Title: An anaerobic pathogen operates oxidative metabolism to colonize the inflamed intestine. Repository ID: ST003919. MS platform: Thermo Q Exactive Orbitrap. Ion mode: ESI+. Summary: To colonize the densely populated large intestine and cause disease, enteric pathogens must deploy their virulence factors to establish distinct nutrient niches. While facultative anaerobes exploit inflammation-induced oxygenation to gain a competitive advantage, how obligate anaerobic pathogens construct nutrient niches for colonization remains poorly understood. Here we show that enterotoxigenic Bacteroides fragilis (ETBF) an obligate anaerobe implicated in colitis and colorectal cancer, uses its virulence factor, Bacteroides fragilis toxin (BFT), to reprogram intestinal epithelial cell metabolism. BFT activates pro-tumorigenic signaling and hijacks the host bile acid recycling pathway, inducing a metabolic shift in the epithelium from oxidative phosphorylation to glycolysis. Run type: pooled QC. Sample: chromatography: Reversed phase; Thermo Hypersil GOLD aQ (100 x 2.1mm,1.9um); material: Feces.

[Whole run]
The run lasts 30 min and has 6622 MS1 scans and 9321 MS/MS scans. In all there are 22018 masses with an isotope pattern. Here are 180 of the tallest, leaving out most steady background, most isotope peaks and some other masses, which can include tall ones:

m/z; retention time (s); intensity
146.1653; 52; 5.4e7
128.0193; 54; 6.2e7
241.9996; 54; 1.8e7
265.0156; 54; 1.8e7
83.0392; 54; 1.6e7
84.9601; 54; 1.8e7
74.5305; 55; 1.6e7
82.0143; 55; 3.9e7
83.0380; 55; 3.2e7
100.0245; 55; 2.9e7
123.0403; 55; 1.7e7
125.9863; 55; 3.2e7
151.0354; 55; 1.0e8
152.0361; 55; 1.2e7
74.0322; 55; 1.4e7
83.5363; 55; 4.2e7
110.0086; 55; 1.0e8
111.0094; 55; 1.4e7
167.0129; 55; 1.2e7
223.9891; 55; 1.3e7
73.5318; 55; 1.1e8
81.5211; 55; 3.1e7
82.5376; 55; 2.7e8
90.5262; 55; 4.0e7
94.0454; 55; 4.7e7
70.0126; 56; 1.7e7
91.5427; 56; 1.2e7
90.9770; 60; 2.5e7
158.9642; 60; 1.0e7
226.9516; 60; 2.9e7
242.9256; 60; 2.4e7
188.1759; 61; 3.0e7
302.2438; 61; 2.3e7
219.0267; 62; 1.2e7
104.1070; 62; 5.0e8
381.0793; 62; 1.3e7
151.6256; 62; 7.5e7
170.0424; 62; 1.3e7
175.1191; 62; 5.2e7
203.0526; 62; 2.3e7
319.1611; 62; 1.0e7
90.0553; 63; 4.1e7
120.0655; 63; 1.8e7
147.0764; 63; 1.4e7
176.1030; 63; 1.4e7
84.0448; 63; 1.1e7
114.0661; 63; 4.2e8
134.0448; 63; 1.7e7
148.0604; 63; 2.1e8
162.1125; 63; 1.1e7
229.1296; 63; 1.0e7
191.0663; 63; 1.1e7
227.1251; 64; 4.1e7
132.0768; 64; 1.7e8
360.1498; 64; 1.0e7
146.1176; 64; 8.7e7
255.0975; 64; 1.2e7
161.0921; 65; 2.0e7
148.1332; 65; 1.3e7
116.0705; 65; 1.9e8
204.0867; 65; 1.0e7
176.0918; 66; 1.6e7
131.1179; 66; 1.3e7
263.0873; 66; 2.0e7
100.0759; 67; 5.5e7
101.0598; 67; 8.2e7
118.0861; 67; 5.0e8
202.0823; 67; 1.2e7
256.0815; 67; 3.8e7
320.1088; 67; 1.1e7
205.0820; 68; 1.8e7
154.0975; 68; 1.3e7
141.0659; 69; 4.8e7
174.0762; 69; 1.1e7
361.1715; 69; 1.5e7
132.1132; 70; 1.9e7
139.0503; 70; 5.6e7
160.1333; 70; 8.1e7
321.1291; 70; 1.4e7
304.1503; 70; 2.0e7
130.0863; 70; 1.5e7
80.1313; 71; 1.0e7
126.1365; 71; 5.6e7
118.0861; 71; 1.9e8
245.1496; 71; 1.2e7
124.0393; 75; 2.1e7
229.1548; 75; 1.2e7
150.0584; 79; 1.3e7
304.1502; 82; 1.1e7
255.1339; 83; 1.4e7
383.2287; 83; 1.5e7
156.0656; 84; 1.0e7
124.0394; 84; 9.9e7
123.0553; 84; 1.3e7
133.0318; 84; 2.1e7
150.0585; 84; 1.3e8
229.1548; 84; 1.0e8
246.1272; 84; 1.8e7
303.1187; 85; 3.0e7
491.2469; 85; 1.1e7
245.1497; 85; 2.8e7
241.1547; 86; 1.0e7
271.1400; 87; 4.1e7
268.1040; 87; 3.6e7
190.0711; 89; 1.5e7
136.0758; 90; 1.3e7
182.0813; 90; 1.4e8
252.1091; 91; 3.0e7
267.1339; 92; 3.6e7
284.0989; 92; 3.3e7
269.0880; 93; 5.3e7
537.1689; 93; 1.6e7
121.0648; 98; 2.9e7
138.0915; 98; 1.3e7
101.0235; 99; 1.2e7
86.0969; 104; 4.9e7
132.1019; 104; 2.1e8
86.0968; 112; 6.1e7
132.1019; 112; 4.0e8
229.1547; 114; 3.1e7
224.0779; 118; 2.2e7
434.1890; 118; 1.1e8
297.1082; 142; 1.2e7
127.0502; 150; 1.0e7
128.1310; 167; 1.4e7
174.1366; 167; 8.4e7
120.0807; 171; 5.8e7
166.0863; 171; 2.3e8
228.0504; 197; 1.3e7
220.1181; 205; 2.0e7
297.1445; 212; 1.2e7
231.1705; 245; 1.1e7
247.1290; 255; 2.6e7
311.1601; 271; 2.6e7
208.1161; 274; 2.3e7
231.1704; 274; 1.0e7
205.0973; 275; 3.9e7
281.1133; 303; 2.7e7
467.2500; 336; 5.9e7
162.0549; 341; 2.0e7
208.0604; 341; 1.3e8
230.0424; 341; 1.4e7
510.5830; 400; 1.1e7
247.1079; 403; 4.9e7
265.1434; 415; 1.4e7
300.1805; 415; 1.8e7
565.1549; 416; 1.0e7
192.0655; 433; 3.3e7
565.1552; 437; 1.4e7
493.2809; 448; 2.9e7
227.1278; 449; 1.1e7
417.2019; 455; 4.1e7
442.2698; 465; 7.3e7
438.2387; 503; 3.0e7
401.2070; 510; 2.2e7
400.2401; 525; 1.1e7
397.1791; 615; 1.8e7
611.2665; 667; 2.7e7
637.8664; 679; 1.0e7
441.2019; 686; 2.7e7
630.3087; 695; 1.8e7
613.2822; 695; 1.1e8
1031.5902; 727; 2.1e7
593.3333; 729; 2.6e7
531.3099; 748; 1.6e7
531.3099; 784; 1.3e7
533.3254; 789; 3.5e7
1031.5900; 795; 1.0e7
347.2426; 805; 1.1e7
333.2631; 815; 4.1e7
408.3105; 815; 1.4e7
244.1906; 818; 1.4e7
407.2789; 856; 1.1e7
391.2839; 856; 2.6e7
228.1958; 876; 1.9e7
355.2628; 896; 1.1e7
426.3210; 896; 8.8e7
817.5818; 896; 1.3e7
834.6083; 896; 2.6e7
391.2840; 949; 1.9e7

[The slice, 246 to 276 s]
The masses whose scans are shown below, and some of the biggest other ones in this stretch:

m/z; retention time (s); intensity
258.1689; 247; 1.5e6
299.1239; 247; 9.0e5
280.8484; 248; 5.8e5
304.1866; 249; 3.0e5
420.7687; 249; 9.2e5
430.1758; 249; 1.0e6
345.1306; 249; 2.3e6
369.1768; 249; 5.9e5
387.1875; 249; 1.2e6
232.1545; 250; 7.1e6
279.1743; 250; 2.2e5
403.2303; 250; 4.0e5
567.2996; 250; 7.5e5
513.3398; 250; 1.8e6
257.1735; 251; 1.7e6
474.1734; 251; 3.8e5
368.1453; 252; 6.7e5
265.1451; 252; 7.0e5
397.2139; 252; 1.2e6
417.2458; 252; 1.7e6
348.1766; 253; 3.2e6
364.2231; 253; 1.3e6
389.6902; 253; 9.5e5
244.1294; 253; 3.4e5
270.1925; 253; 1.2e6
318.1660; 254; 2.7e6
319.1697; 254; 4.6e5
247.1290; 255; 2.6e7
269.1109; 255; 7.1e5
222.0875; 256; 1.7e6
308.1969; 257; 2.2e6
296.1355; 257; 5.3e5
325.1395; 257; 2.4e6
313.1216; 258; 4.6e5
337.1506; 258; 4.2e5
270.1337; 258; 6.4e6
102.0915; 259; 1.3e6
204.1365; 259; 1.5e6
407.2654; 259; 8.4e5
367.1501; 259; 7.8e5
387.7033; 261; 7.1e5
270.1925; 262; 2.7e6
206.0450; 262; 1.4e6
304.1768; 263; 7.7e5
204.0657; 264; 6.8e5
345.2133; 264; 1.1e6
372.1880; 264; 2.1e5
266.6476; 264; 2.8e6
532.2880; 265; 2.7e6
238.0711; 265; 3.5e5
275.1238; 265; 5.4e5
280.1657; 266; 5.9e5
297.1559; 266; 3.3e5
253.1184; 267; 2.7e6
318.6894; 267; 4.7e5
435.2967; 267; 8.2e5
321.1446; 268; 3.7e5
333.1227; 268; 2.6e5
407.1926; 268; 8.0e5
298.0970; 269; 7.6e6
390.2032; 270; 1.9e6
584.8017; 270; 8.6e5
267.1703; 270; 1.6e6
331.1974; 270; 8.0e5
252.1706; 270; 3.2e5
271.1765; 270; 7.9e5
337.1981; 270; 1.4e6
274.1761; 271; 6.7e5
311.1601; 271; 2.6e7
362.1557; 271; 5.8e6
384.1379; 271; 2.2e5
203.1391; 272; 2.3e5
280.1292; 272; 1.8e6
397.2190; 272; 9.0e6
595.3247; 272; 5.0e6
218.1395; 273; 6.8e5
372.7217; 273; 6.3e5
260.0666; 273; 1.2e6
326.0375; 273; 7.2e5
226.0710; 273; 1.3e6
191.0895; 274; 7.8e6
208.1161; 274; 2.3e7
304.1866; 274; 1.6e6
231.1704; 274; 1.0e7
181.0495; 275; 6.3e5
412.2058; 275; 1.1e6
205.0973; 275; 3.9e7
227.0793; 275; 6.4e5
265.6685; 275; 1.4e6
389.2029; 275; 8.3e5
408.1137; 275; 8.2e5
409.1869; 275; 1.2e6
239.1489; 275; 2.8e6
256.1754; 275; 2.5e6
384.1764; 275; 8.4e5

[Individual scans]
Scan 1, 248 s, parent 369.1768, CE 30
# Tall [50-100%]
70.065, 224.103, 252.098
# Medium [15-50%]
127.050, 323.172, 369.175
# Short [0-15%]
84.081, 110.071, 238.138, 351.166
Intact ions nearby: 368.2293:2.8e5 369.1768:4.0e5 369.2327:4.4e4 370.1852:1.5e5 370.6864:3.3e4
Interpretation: Likely formula C16H24N4O6 ([M+H]+, ion C16H25N4O6+). (p = 0.87). Likely class: Carboxylic acids and derivatives.
Fragment ions: 369.175: precursor | 351.166: C16H23N4O5+ loss of H2O | 323.172: C15H23N4O4+ loss of CH2O2 | 252.098: C11H14N3O4+ loss of C5H11NO2 | 224.103: C10H14N3O3+ loss of C6H11NO3 | 127.050: C5H7N2O2+ | 110.071: C5H8N3+ | 84.081: C5H10N+ | 70.065: C4H8N+

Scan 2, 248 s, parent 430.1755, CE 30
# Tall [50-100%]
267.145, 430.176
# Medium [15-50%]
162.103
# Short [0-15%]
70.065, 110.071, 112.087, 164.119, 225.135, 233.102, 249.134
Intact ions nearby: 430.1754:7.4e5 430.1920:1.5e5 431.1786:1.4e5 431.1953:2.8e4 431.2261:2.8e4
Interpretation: Fragments with one fitting formula: 162.103 C9H12N3+, 112.087 C5H10N3+, 110.071 C5H8N3+, 70.065 C4H8N+. Ranked ion formulas (unconfirmed): C17H28N5O6S+, score 0.33. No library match.

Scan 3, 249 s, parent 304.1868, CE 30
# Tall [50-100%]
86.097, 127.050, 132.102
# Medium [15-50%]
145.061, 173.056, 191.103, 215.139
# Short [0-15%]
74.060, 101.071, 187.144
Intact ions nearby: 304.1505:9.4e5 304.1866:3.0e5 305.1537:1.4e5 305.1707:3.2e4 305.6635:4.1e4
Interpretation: Best ion formula, uncertain: C13H26N3O5+. This spectrum alone may not be enough to confirm it. (p = 0.78) The spectrum may be mixed.
Structure candidates for C13H25N3O5 [M+H]+, most likely first: Val-Ser-Val, CC(C)C(N)C(=O)NC(CO)C(=O)NC(C(=O)O)C(C)C: 0.35 | none of these: 0.65
Fragment ions: 215.139: C10H19N2O3+ loss of C3H7NO2 | 191.103: C7H15N2O4+ loss of C6H11NO | 187.144: C9H19N2O2+ loss of C4H7NO3 | 173.056: C6H9N2O4+ loss of C7H17NO | 145.061: C5H9N2O3+ loss of C8H17NO2 | 132.102: C6H14NO2+ loss of C7H12N2O3 | 127.050: C5H7N2O2+ loss of C8H19NO3 | 101.071: C4H9N2O+ | 86.097: C5H12N+ | 74.060: C3H8NO+

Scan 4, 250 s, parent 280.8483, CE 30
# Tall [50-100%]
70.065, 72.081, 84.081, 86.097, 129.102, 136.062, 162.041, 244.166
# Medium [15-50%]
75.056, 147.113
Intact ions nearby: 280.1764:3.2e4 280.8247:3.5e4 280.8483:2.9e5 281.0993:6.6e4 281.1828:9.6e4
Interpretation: Fragments with one fitting formula: 75.056 C2H7N2O+, 72.081 C4H10N+, 70.065 C4H8N+. Often a marker: 70.065 (proline immonium); isomers are possible. No formula scored well. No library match.

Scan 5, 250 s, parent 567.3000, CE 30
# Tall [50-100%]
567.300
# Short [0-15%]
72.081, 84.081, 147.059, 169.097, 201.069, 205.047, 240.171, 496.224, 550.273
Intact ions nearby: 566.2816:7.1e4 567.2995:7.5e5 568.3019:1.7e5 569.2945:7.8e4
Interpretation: Precursor loses NH3 to 550.273. Ranked ion formulas (unconfirmed): C31H43N4O4S+, score 0.60. Under C31H43N4O4S+: assigned ions: 550.273 C31H40N3O4S+, 240.171 C12H22N3O2+, 169.097 C8H13N2O2+, 147.059 C5H11N2OS+, 84.081 C5H10N+, 72.081 C4H10N+. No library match.

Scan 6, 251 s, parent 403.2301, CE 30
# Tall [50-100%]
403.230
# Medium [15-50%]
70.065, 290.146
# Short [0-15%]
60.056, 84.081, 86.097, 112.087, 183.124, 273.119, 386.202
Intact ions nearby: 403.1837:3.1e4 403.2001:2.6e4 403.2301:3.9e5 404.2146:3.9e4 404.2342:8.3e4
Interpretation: Tentatively Asp-Arg-Ile, CCC(C)C(NC(=O)C(CCCN=C(N)N)NC(=O)C(N)CC(=O)O)C(=O)O or a related isomer (C16H30N6O6, [M+H]+). (p = 0.51).
Fragment ions: 403.230: precursor | 290.146: C10H20N5O5+ loss of C6H11NO | 273.119: C10H17N4O5+ loss of C6H14N2O | 183.124: C8H15N4O+ | 112.087: C5H10N3+ | 86.097: C5H12N+ | 84.081: C5H10N+ | 70.065: C4H8N+

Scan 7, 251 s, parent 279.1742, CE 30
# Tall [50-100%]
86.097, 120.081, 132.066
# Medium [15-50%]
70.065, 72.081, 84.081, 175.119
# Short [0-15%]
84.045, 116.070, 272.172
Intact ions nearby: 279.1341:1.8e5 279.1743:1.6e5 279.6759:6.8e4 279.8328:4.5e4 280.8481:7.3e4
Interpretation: Fragments with one fitting formula: 132.066 C5H10NO3+, 116.070 C5H10NO2+, 86.097 C5H12N+, 84.081 C5H10N+, 72.081 C4H10N+, 70.065 C4H8N+. Often a marker: 86.097 (leucine or isoleucine immonium), 84.081 (lysine or pipecolate immonium), 70.065 (proline immonium); isomers are possible. No formula scored well. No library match. The spectrum may be mixed.

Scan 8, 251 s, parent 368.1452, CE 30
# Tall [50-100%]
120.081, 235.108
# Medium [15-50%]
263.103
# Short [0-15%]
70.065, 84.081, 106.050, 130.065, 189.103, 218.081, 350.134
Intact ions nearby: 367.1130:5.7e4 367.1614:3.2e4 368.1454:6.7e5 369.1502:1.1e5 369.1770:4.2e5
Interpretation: Tentatively Asp-Phe-Ser, NC(CC(=O)O)C(=O)NC(Cc1ccccc1)C(=O)NC(CO)C(=O)O or a related isomer (C16H21N3O7, [M+H]+). (p = 0.52).
Structure candidates for C16H21N3O7 [M+H]+, most likely first: Asp-Phe-Ser, NC(CC(=O)O)C(=O)NC(Cc1ccccc1)C(=O)NC(CO)C(=O)O: 0.24 | NC(CC(=O)NC(Cc1ccccc1)C(=O)NC(CO)C(=O)O)C(=O)O (in silico): 0.05 | none of these: 0.71
Fragment ions: 350.134: C16H20N3O6+ loss of H2O | 263.103: C13H15N2O4+ loss of C3H7NO3 | 235.108: C12H15N2O3+ loss of C4H7NO4 | 218.081: C12H12NO3+ loss of C4H10N2O4 | 189.103: C11H13N2O+ loss of C5H9NO6 | 130.065: C9H8N+ | 120.081: C8H10N+ | 84.081: C5H10N+

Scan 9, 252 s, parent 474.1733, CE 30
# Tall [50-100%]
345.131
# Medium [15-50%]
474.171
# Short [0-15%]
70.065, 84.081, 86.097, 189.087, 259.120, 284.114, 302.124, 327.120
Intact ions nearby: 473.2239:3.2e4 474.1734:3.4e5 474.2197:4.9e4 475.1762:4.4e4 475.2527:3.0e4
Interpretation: Tentatively Folinic acid, Nc1nc(=O)c2c([nH]1)NCC(CNc1ccc(C(=O)NC(CCC(=O)O)C(=O)O)cc1)N2C=O (C20H23N7O7, [M+H]+). (p = 0.56).
Structure candidates for C20H23N7O7 [M+H]+, most likely first: Folinic acid, Nc1nc(=O)c2c([nH]1)NCC(CNc1ccc(C(=O)NC(CCC(=O)O)C(=O)O)cc1)N2C=O: 0.56 | CN1C(=O)c2nc(N)nc(=O)n2CC1CNc1ccc(C(=O)NC(CCC(=O)O)C(=O)O)cc1: 0.15 | 10-Formyltetrahydrofolate, Nc1nc2c(c(=O)[nH]1)NC(CN(C=O)c1ccc(C(=O)NC(CCC(=O)O)C(=O)O)cc1)CN2: 0.05 | Nc1nc(O)c2c(n1)NC(CNc1ccc(C(=O)NC(CCC(=O)O)C(=O)O)cc1)CN2C=O: 0.05 | none of these: 0.19
Fragment ions: 474.171: precursor | 345.131: C15H17N6O4+ loss of C5H7NO3 | 302.124: C13H20NO7+ loss of C7H4N6 | 284.114: C14H14N5O2+ loss of C6H10N2O5 | 189.087: C7H13N2O4+ | 86.097: C5H12N+ | 84.081: C5H10N+ | 70.065: C4H8N+

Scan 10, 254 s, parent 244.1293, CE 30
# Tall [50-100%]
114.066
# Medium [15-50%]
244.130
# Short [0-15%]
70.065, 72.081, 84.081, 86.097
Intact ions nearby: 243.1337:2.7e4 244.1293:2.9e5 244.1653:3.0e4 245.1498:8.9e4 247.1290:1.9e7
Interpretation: Best ion formula, uncertain: C10H18N3O4+. This spectrum alone may not be enough to confirm it. (p = 0.73).
Structure candidates for C10H17N3O4 [M+H]+, most likely first: Pro-Gln, NC(=O)CCC(NC(=O)C1CCCN1)C(=O)O: 0.11 | none of these: 0.89
Fragment ions: 244.130: precursor | 114.066: C4H8N3O+ loss of C6H10O3 | 86.097: C5H12N+ loss of C5H6N2O4

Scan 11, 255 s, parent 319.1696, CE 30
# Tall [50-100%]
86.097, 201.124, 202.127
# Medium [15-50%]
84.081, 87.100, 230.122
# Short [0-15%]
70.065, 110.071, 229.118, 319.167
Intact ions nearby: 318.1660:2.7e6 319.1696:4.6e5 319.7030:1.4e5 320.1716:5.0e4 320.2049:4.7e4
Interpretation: Composition C13H24N3O6+; not identified further. What was isolated is the M+1 isotope of that ion.

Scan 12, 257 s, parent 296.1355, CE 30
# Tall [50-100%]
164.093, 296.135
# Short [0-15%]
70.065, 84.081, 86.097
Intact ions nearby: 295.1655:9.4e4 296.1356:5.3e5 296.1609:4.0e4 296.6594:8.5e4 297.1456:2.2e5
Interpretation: Tentatively N6,N6-Dimethyladenosine, CN(C)c1ncnc2c1ncn2C1OC(CO)C(O)C1O (C12H17N5O4, [M+H]+). (p = 0.57). Likely class: Purine nucleosides.
Structure candidates for C12H17N5O4 [M+H]+, most likely first: N6,N6-Dimethyladenosine, CN(C)c1ncnc2c1ncn2C1OC(CO)C(O)C1O: 0.57 | none of these: 0.43
Fragment ions: 296.135: precursor | 164.093: C7H10N5+ loss of C5H8O4 | 84.081: C5H10N+

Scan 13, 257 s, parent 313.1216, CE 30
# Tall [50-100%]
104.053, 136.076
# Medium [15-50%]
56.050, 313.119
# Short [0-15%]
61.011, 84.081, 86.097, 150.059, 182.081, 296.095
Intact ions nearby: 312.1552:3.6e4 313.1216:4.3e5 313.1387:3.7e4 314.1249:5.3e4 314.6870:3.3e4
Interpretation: Likely Methionyl-tyrosine, CSCCC(N)C(=O)NC(Cc1ccc(O)cc1)C(=O)O or a close isomer (C14H20N2O4S, [M+H]+). (p = 0.75). Likely class: Carboxylic acids and derivatives.
Fragment ions: 313.119: precursor | 296.095: C14H18NO4S+ loss of NH3 | 182.081: C9H12NO3+ loss of C5H9NOS | 150.059: C5H12NO2S+ loss of C9H9NO2 | 136.076: C8H10NO+ loss of C6H11NO3S | 104.053: C4H10NS+ | 86.097: C5H12N+ | 84.081: C5H10N+ | 61.011: C2H5S+ | 56.050: C3H6N+

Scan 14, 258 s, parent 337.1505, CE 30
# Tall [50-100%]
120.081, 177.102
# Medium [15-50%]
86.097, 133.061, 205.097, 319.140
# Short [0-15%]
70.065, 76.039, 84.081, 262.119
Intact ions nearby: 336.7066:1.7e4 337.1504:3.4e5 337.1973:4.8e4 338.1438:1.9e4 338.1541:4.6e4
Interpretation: Tentatively NCC(=O)NC(Cc1ccccc1)C(=O)NCC(=O)NCC(=O)O or a related isomer (C15H20N4O5, [M+H]+). (p = 0.51). Likely class: Polypeptides.
Fragment ions: 319.140: C15H19N4O4+ loss of H2O | 262.119: C13H16N3O3+ loss of C2H5NO2 | 205.097: C11H13N2O2+ loss of C4H8N2O3 | 177.102: C10H13N2O+ loss of C5H8N2O4 | 133.061: C4H9N2O3+ | 120.081: C8H10N+ | 86.097: C5H12N+ | 84.081: C5H10N+ | 76.039: C2H6NO2+ | 70.065: C4H8N+

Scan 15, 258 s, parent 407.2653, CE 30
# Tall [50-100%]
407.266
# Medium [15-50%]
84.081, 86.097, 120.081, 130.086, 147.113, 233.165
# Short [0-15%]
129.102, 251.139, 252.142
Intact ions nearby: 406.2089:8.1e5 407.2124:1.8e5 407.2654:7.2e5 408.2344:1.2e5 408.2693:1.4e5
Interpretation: Tentatively phenylalanylleucyllysine, CC(C)CC(NC(=O)C(N)Cc1ccccc1)C(=O)NC(CCCCN)C(=O)O or a related isomer (C21H34N4O4, [M+H]+). (p = 0.65). Likely class: Polypeptides.
Fragment ions: 407.266: precursor | 251.139: C13H19N2O3+ loss of C8H16N2O | 233.165: C14H21N2O+ loss of C7H14N2O3 | 147.113: C6H15N2O2+ | 130.086: C6H12NO2+ | 129.102: C6H13N2O+ | 120.081: C8H10N+ | 86.097: C5H12N+ | 84.081: C5H10N+

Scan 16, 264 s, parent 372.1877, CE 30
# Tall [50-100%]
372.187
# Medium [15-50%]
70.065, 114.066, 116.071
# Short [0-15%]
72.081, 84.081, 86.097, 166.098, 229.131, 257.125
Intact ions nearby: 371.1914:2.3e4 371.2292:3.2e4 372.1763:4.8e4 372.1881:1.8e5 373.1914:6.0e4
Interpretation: Likely formula C15H25N5O6 ([M+H]+, ion C15H26N5O6+). (p = 0.76).
Fragment ions: 372.187: precursor | 257.125: C10H17N4O4+ loss of C5H9NO2 | 166.098: C8H12N3O+ | 116.071: C5H10NO2+ | 114.066: C4H8N3O+ | 86.097: C5H12N+ | 84.081: C5H10N+ | 72.081: C4H10N+ | 70.065: C4H8N+

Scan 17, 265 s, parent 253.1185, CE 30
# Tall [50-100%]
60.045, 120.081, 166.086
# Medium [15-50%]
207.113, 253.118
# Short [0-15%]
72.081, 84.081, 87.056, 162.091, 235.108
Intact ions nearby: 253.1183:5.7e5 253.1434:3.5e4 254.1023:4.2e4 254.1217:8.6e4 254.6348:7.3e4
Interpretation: C12H16N2O4, seen as [M+H]+. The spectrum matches Ser-phe, NC(CO)C(=O)NC(Cc1ccccc1)C(=O)O (MSI level 2). Belongs to Carboxylic acids and derivatives.
Fragment ions: 253.118: precursor | 235.108: C12H15N2O3+ loss of H2O | 207.113: C11H15N2O2+ loss of CH2O2 | 166.086: C9H12NO2+ (piece *NC(Cc1ccccc1)C(=O)O) | 162.091: C10H12NO+ loss of C2H5NO3 | 120.081: C8H10N+ phenylalanine immonium | 87.056: C3H7N2O+ loss of C9H10O3 | 84.081: C5H10N+ loss of C7H7NO4 | 72.081: C4H10N+ loss of C8H7NO4 | 60.045: C2H6NO+ loss of C10H11NO3

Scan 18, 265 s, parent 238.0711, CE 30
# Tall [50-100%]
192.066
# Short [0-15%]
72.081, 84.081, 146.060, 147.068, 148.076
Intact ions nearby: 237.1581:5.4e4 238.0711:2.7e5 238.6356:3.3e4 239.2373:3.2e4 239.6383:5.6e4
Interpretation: Likely formula C11H11NO5 ([M+H]+, ion C11H12NO5+). (p = 0.98).
Structure candidates for C11H11NO5 [M+H]+, most likely first: N-(carboxycarbonyl)-phenylalanine, O=C(O)C(=O)NC(Cc1ccccc1)C(=O)O: 0.33 | none of these: 0.67
Fragment ions: 192.066: C10H10NO3+ loss of CH2O2

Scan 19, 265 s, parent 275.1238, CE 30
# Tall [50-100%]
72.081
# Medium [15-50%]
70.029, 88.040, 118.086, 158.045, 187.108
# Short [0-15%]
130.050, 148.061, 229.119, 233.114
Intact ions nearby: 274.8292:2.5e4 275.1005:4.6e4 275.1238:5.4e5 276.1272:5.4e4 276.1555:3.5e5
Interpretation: Likely formula C11H18N2O6 ([M+H]+, ion C11H19N2O6+). (p = 0.97). Likely class: Carboxylic acids and derivatives.
Fragment ions: 233.114: C9H17N2O5+ loss of C2H2O | 229.119: C10H17N2O4+ loss of CH2O2 | 187.108: C8H15N2O3+ loss of C3H4O3 | 158.045: C6H8NO4+ loss of C5H11NO2 | 148.061: C5H10NO4+ loss of C6H9NO2 | 130.050: C5H8NO3+ loss of C6H11NO3 | 118.086: C5H12NO2+ loss of C6H7NO4 | 88.040: C3H6NO2+ loss of C8H13NO4 | 72.081: C4H10N+ | 70.029: C3H4NO+

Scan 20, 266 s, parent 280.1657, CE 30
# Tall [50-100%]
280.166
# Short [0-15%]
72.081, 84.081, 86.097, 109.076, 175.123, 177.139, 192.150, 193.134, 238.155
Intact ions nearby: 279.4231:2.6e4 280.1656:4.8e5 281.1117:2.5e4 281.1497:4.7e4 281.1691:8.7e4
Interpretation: Likely formula C14H21N3O3 ([M+H]+, ion C14H22N3O3+). (p = 0.85).
Fragment ions: 280.166: precursor | 238.155: C12H20N3O2+ loss of C2H2O | 193.134: C11H17N2O+ loss of C3H5NO2 | 192.150: C11H18N3+ loss of C3H4O3 | 177.139: C11H17N2+ loss of C3H5NO3 | 175.123: C11H15N2+ loss of C3H7NO3 | 109.076: C6H9N2+ loss of C8H13NO3 | 86.097: C5H12N+ loss of C9H10N2O3 | 84.081: C5H10N+ loss of C9H12N2O3 | 72.081: C4H10N+

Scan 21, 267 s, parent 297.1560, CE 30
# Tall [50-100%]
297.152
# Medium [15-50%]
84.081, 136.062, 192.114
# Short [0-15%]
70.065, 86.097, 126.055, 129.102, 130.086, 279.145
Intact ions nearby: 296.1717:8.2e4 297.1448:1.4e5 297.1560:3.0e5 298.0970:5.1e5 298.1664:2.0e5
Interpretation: Precursor loses H2O to 279.145. Fragments with one fitting formula: 136.062 C5H6N5+, 130.086 C6H12NO2+, 129.102 C6H13N2O+, 126.055 C6H8NO2+, 86.097 C5H12N+, 84.081 C5H10N+, 70.065 C4H8N+. Often a marker: 136.062 (protonated adenine), 86.097 (leucine or isoleucine immonium), 84.081 (lysine or pipecolate immonium); isomers are possible. No formula scored well. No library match. The spectrum may be mixed.

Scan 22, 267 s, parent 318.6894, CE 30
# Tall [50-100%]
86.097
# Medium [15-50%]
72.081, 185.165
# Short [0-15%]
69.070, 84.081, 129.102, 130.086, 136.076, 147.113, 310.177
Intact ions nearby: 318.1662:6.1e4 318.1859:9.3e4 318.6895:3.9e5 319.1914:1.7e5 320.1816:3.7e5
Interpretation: Fragments with one fitting formula: 86.097 C5H12N+, 84.081 C5H10N+, 72.081 C4H10N+, 69.070 C5H9+. Often a marker: 86.097 (leucine or isoleucine immonium); isomers are possible. No formula scored well. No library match.

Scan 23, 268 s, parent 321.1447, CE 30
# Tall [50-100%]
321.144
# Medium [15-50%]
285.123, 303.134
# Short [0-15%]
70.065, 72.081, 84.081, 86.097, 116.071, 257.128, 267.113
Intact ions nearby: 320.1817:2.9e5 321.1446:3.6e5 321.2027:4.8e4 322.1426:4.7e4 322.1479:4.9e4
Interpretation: Tentatively Cc1ncc(CO)c(Cc2nc(C)c(O)c(CO)c2CO)c1O or a related isomer (C16H20N2O5, [M+H]+). (p = 0.50).
Structure candidates for C16H20N2O5 [M+H]+, most likely first: Cc1ncc(CO)c(Cc2nc(C)c(O)c(CO)c2CO)c1O: 0.33 | CC1=C(O)C(=CO)C(CO)=CN1Cc1cnc(C)c(O)c1CO: 0.13 | Cc1ncc(CO)c(CO)c1Oc1c(C)ncc(CO)c1CO: 0.08 | Cc1ncc(Cc2nc(C)c(O)c(CO)c2CO)c(CO)c1O: 0.04 | Cc1ncc(COCc2c(CO)cnc(C)c2O)c(CO)c1O: 0.03 | none of these: 0.39
Fragment ions: 321.144: precursor | 303.134: C16H19N2O4+ loss of H2O | 285.123: C16H17N2O3+ loss of 2 H2O | 267.113: C16H15N2O2+ loss of 3 H2O | 257.128: C15H17N2O2+ loss of CH2O2 + H2O | 116.071: C5H10NO2+ | 86.097: C5H12N+ | 84.081: C5H10N+ | 72.081: C4H10N+ | 70.065: C4H8N+

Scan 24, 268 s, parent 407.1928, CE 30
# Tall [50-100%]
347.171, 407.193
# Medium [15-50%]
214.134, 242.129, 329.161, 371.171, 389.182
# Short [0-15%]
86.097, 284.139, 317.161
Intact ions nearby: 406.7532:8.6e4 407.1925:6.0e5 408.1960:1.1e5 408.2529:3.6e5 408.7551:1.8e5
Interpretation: Best ion formula, uncertain: C19H27N4O6+. (p = 0.56).
Fragment ions: 407.193: precursor | 389.182: C19H25N4O5+ loss of H2O | 371.171: C19H23N4O4+ loss of 2 H2O | 347.171: C17H23N4O4+ loss of C2H4O2 | 329.161: C17H21N4O3+ loss of C2H6O3 | 317.161: C16H21N4O3+ loss of C3H6O3 | 284.139: C16H18N3O2+ loss of C3H9NO4 | 242.129: C14H16N3O+ loss of C5H11NO5 | 214.134: C13H16N3+ loss of C6H11NO6 | 86.097: C5H12N+

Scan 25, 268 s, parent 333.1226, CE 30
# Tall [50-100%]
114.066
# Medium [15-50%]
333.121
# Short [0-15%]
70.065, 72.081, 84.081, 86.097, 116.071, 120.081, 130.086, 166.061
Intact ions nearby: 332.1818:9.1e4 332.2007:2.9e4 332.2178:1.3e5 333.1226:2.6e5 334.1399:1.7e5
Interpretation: Ranked ion formulas (unconfirmed): C12H21N4O5S+, score 0.70. Top candidate: [M+H]+ of C12H20N4O5S. Under C12H21N4O5S+: fragment formulas: 166.061 C7H8N3O2+, 114.066 C4H8N3O+, 86.097 C5H12N+, 84.081 C5H10N+, 72.081 C4H10N+, 70.065 C4H8N+. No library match.

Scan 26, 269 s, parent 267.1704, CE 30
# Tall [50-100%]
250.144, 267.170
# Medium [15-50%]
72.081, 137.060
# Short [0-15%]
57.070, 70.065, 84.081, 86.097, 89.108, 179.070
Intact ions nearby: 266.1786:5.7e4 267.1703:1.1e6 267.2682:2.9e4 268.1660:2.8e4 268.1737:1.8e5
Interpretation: Likely COc1cc(CCC(=O)NCCCCN)ccc1O (C14H22N2O3, [M+H]+). (p = 0.76). Likely class: Phenols.
Structure candidates for C14H22N2O3 [M+H]+, most likely first: COc1cc(CCC(=O)NCCCCN)ccc1O: 0.76 | none of these: 0.24
Fragment ions: 267.170: precursor | 250.144: C14H20NO3+ loss of NH3 | 179.070: C10H11O3+ (piece *C(=O)CCc1ccc(O)c(OC)c1) | 137.060: C8H9O2+ (piece *Cc1ccc(O)c(OC)c1) | 72.081: C4H10N+ (piece *CCCCN)

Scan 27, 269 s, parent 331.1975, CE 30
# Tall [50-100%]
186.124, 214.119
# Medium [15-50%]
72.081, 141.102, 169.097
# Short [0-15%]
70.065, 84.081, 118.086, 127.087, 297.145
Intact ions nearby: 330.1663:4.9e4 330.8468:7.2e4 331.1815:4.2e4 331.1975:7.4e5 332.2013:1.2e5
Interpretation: Tentatively Asn-Val-Val, CC(C)C(NC(=O)C(NC(=O)C(N)CC(N)=O)C(C)C)C(=O)O or a related isomer (C14H26N4O5, [M+H]+). (p = 0.51).
Structure candidates for C14H26N4O5 [M+H]+, most likely first: Asn-Val-Val, CC(C)C(NC(=O)C(NC(=O)C(N)CC(N)=O)C(C)C)C(=O)O: 0.35 | Gln-Ala-Leu, CC(C)CC(NC(=O)C(C)NC(=O)C(N)CCC(N)=O)C(=O)O: 0.04 | none of these: 0.61
Fragment ions: 214.119: C9H16N3O3+ loss of C5H11NO2 | 186.124: C8H16N3O2+ loss of C6H11NO3 | 169.097: C8H13N2O2+ loss of C6H14N2O3 | 141.102: C7H13N2O+ loss of C7H14N2O4 | 127.087: C6H11N2O+ | 118.086: C5H12NO2+ | 84.081: C5H10N+ | 72.081: C4H10N+ | 70.065: C4H8N+

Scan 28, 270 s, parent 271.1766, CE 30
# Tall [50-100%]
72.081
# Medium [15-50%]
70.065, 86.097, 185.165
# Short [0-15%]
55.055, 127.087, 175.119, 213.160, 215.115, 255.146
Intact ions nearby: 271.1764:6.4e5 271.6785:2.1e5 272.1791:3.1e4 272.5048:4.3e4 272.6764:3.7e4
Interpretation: Best ion formula, uncertain: C12H23N4O3+. (p = 0.81).
Fragment ions: 255.146: C11H19N4O3+ loss of CH4 | 215.115: C8H15N4O3+ loss of C4H8 | 213.160: C11H21N2O2+ loss of CH2N2O | 185.165: C10H21N2O+ loss of C2H2N2O2 | 175.119: C6H15N4O2+ loss of C6H8O | 127.087: C6H11N2O+ loss of C6H12N2O2 | 86.097: C5H12N+ loss of C7H11N3O3 | 72.081: C4H10N+ loss of C8H13N3O3 | 70.065: C4H8N+ | 55.055: C4H7+

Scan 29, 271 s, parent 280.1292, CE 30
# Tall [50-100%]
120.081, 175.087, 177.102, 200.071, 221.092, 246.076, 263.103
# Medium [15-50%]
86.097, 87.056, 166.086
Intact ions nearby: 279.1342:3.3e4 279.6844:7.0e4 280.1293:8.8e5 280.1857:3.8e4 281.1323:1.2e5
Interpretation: [M+H]+ of asparaginyl-phenylalanine (C13H17N3O4); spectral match. NC(=O)CC(N)C(=O)NC(Cc1ccccc1)C(=O)O. Compound class: Carboxylic acids and derivatives.
Fragment ions: 263.103: C13H15N2O4+ loss of NH3 | 221.092: C11H13N2O3+ (piece *C(N)C(=O)NC(Cc1ccccc1)C(=O)O) | 200.071: C12H10NO2+ | 177.102: C10H13N2O+ loss of C3H5NO3 | 175.087: C10H11N2O+ loss of C3H7NO3 | 166.086: C9H12NO2+ (piece *NC(Cc1ccccc1)C(=O)O) | 120.081: C8H10N+ phenylalanine immonium | 87.056: C3H7N2O+ loss of C10H11NO3 | 86.097: C5H12N+ loss of C8H6N2O4

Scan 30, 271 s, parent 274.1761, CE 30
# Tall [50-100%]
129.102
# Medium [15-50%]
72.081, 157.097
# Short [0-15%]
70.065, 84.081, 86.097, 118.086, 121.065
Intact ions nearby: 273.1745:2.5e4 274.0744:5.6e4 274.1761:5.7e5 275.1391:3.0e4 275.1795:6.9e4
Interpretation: Likely formula C12H23N3O4 ([M+H]+, ion C12H24N3O4+). (p = 0.99).
Structure candidates for C12H23N3O4 [M+H]+, most likely first: Gly-Val-Val, CC(C)C(NC(=O)C(NC(=O)CN)C(C)C)C(=O)O: 0.45 | Val-Gly-Val, CC(C)C(N)C(=O)NCC(=O)NC(C(=O)O)C(C)C: 0.05 | none of these: 0.50
Fragment ions: 157.097: C7H13N2O2+ loss of C5H11NO2 | 129.102: C6H13N2O+ loss of C6H11NO3 | 121.065: C8H9O+ | 118.086: C5H12NO2+ loss of C7H12N2O2 | 84.081: C5H10N+ loss of C7H14N2O4 | 72.081: C4H10N+

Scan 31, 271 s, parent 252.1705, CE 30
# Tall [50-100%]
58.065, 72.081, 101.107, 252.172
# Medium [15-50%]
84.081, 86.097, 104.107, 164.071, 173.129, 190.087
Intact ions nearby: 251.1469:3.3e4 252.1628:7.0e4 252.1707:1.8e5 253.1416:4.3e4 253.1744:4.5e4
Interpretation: Likely formula C13H21N3O2 ([M+H]+, ion C13H22N3O2+). (p = 0.95).
Fragment ions: 252.172: precursor | 173.129: C8H17N2O2+ loss of C5H5N | 164.071: C9H10NO2+ loss of C4H12N2 | 104.107: C5H14NO+ loss of C8H8N2O | 101.107: C5H13N2+ loss of C8H9NO2 | 86.097: C5H12N+ loss of C8H10N2O2 | 84.081: C5H10N+ loss of C8H12N2O2 | 72.081: C4H10N+ loss of C9H12N2O2 | 58.065: C3H8N+ loss of C10H14N2O2

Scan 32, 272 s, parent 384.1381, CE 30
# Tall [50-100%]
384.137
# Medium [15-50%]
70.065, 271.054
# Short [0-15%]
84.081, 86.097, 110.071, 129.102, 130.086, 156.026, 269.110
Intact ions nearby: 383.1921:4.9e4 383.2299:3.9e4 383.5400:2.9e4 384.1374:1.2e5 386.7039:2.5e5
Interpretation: Likely formula C14H23N3O8 ([M+Na]+, ion C14H23N3NaO8+). Another ion of the same compound would help confirm this. (p = 0.93).
Fragment ions: 384.137: precursor | 271.054: C8H12N2NaO7+ loss of C6H11NO | 156.026: C4H7NNaO4+ | 130.086: C6H12NO2+ | 129.102: C6H13N2O+ | 110.071: C5H8N3+ | 86.097: C5H12N+ | 84.081: C5H10N+ | 70.065: C4H8N+

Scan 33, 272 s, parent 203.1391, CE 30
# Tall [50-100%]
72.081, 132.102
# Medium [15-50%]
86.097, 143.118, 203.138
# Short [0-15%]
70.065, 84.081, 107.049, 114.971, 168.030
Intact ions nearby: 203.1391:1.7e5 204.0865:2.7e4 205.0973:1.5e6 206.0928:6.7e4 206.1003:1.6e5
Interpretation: Composition C9H19N2O3+; not identified further. (p = 1.00). Likely class: Carboxylic acids and derivatives.
Fragment ions: 203.138: precursor | 143.118: C7H15N2O+ loss of C2H4O2 | 132.102: C6H14NO2+ loss of C3H5NO | 86.097: C5H12N+ loss of C4H7NO3 | 72.081: C4H10N+ loss of C5H9NO3 | 70.065: C4H8N+ loss of C5H11NO3

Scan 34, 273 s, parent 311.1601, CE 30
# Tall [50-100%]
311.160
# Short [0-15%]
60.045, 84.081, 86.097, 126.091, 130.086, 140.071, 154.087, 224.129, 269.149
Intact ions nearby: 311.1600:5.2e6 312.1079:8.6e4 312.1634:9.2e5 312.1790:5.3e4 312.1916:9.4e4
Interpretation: Likely formula C15H22N2O5 ([M+H]+, ion C15H23N2O5+). (p = 0.98). Likely class: Carboxylic acids and derivatives.
Structure candidates for C15H22N2O5 [M+H]+, most likely first: COc1cn(CCCCC(NC(C)=O)C(=O)O)c(C)cc1=O (in silico): 0.07 | CCc1c(O)c(=O)ccn1CCCCC(NC(C)=O)C(=O)O (in silico): 0.03 | none of these: 0.90
Fragment ions: 311.160: precursor | 269.149: C13H21N2O4+ loss of C2H2O | 224.129: C12H18NO3+ loss of C3H5NO2 | 154.087: C8H12NO2+ loss of C7H11NO3 | 140.071: C7H10NO2+ loss of C8H13NO3 | 130.086: C6H12NO2+ loss of C9H11NO3 | 126.091: C7H12NO+ loss of C8H11NO4 | 86.097: C5H12N+ | 84.081: C5H10N+ | 60.045: C2H6NO+

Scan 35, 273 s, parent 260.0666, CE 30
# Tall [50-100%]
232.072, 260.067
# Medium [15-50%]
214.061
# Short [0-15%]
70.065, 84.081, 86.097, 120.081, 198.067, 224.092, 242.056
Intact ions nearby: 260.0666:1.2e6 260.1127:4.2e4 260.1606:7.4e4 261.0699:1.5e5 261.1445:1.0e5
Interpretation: Likely formula C12H9N3O4 ([M+H]+, ion C12H10N3O4+). (p = 0.82).
Structure candidates for C12H9N3O4 [M+H]+, most likely first: 6-(1,3-benzodioxol-5-ylamino)pyrazine-2-carboxylic acid, O=C(O)c1cncc(Nc2ccc3c(c2)OCO3)n1: 0.18 | none of these: 0.82
Fragment ions: 260.067: precursor | 242.056: C12H8N3O3+ loss of H2O | 232.072: C11H10N3O3+ loss of CO | 214.061: C11H8N3O2+ loss of CH2O2

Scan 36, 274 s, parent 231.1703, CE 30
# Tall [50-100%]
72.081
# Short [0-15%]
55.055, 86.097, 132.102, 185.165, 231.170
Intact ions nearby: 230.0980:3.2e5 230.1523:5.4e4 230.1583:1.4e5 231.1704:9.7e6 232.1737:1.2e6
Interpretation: Likely formula C11H22N2O3 ([M+H]+, ion C11H23N2O3+). (p = 1.00). Likely class: Carboxylic acids and derivatives.
Structure candidates for C11H22N2O3 [M+H]+, most likely first: Valylleucine, CC(C)CC(NC(=O)C(N)C(C)C)C(=O)O: 0.08 | ValylIsoleucine, CCC(C)C(NC(=O)C(N)C(C)C)C(=O)O: 0.05 | none of these: 0.87
Fragment ions: 231.170: precursor | 185.165: C10H21N2O+ loss of CH2O2 | 132.102: C6H14NO2+ loss of C5H9NO | 86.097: C5H12N+ loss of C6H11NO3 | 72.081: C4H10N+ loss of C7H13NO3 | 55.055: C4H7+ loss of C7H16N2O3

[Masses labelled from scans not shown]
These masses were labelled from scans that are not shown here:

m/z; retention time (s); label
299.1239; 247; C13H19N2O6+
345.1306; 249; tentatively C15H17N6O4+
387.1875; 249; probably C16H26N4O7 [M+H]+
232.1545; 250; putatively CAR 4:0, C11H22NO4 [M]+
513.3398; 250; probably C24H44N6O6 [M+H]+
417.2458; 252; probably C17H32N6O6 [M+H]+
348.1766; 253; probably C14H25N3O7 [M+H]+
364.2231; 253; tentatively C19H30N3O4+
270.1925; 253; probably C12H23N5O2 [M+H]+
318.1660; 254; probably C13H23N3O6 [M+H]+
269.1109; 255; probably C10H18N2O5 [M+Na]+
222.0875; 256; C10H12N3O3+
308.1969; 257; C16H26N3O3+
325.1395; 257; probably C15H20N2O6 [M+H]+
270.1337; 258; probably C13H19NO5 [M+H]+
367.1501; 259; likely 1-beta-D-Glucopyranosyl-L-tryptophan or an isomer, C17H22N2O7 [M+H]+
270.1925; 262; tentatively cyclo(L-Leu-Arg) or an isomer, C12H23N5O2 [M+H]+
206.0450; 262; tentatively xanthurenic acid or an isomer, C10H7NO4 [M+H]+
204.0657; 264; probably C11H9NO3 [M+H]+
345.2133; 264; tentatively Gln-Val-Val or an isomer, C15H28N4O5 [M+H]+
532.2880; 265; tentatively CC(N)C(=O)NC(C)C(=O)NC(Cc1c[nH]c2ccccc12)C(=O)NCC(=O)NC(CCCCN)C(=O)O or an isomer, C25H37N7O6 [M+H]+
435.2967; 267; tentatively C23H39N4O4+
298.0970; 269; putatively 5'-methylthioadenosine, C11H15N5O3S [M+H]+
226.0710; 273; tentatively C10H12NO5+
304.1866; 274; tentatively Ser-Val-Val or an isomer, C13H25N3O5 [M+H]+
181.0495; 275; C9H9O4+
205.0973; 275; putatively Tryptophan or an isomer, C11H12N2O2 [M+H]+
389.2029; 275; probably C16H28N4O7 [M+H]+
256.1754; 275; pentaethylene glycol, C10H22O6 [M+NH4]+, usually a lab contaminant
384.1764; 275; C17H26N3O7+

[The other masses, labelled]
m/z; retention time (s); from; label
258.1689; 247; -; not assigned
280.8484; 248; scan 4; not assigned
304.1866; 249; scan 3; tentatively C13H26N3O5+ (the spectrum may be mixed)
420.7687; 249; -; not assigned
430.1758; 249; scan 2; not assigned
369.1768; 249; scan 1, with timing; probably [M+H-H2O]+ of the molecule that gives 387.1875 (C16H26N4O7)
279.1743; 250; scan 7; not assigned
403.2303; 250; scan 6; tentatively Asp-Arg-Ile or an isomer, C16H30N6O6 [M+H]+
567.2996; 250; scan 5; not assigned
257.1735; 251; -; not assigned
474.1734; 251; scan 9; tentatively Folinic acid, C20H23N7O7 [M+H]+
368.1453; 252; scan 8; tentatively Asp-Phe-Ser or an isomer, C16H21N3O7 [M+H]+
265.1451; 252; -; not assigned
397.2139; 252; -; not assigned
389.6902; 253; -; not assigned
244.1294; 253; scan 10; tentatively C10H18N3O4+
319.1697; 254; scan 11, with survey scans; probably an isotope peak of 318.1660
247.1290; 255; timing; probably [M+H]+ of the molecule that gives 269.1109 (C10H18N2O5)
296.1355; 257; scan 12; tentatively N6,N6-Dimethyladenosine, C12H17N5O4 [M+H]+
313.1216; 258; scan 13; likely Methionyl-tyrosine or an isomer, C14H20N2O4S [M+H]+
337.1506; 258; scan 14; tentatively NCC(=O)NC(Cc1ccccc1)C(=O)NCC(=O)NCC(=O)O or an isomer, C15H20N4O5 [M+H]+
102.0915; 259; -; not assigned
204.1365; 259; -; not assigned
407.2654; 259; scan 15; tentatively phenylalanylleucyllysine or an isomer, C21H34N4O4 [M+H]+
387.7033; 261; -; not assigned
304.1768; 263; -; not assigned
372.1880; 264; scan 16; probably C15H25N5O6 [M+H]+
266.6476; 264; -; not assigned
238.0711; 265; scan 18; probably C11H11NO5 [M+H]+
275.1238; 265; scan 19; probably C11H18N2O6 [M+H]+
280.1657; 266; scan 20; probably C14H21N3O3 [M+H]+
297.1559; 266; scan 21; not assigned
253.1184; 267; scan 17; putatively Ser-phe, C12H16N2O4 [M+H]+
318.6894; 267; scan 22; not assigned
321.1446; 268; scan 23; tentatively Cc1ncc(CO)c(Cc2nc(C)c(O)c(CO)c2CO)c1O or an isomer, C16H20N2O5 [M+H]+
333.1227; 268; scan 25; not assigned
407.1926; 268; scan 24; tentatively C19H27N4O6+
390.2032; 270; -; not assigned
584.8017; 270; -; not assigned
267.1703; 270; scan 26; likely COc1cc(CCC(=O)NCCCCN)ccc1O, C14H22N2O3 [M+H]+
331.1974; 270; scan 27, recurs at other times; tentatively Asn-Val-Val or an isomer, C14H26N4O5 [M+H]+ (perhaps background, or a peak's tail)
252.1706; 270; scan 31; probably C13H21N3O2 [M+H]+
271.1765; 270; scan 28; tentatively C12H23N4O3+
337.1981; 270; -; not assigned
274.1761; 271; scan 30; probably C12H23N3O4 [M+H]+
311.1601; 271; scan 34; probably C15H22N2O5 [M+H]+
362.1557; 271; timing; probably [M+H]+ of the molecule that gives 384.1379 (C14H23N3O8)
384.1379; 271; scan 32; probably C14H23N3O8 [M+Na]+
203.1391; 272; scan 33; C9H19N2O3+
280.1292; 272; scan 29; putatively asparaginyl-phenylalanine, C13H17N3O4 [M+H]+
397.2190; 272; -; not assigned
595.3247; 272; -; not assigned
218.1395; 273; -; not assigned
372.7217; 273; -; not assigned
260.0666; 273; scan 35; probably C12H9N3O4 [M+H]+
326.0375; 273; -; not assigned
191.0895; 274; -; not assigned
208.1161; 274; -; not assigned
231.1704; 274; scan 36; probably C11H22N2O3 [M+H]+
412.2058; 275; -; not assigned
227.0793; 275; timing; probably [M+Na]+ of the molecule that gives 205.0973 (putatively Tryptophan or an isomer)
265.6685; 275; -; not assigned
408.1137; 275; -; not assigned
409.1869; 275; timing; probably [2M+H]+ of the molecule that gives 205.0973 (putatively Tryptophan or an isomer)
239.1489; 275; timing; probably [M+H]+ of the molecule that gives 256.1754 (pentaethylene glycol), usually a lab contaminant

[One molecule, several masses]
- At 249 s, 2 masses probably come from one molecule, C16H26N4O7: 387.1875 [M+H]+ and 369.1768 [M+H-H2O]+.
- At 255 s, 2 masses probably come from one molecule, C10H18N2O5: 269.1109 [M+Na]+ and 247.1290 [M+H]+.
- At 271 s, 2 masses probably come from one molecule, C14H23N3O8: 384.1379 [M+Na]+ and 362.1557 [M+H]+.
- At 275 s, 3 masses probably come from one molecule, putatively Tryptophan or an isomer (C11H12N2O2): 205.0973 [M+H]+, 227.0793 [M+Na]+ and 409.1869 [2M+H]+.
- At 275 s, 2 masses probably come from one molecule, pentaethylene glycol (C10H22O6), usually a lab contaminant: 256.1754 [M+NH4]+ and 239.1489 [M+H]+.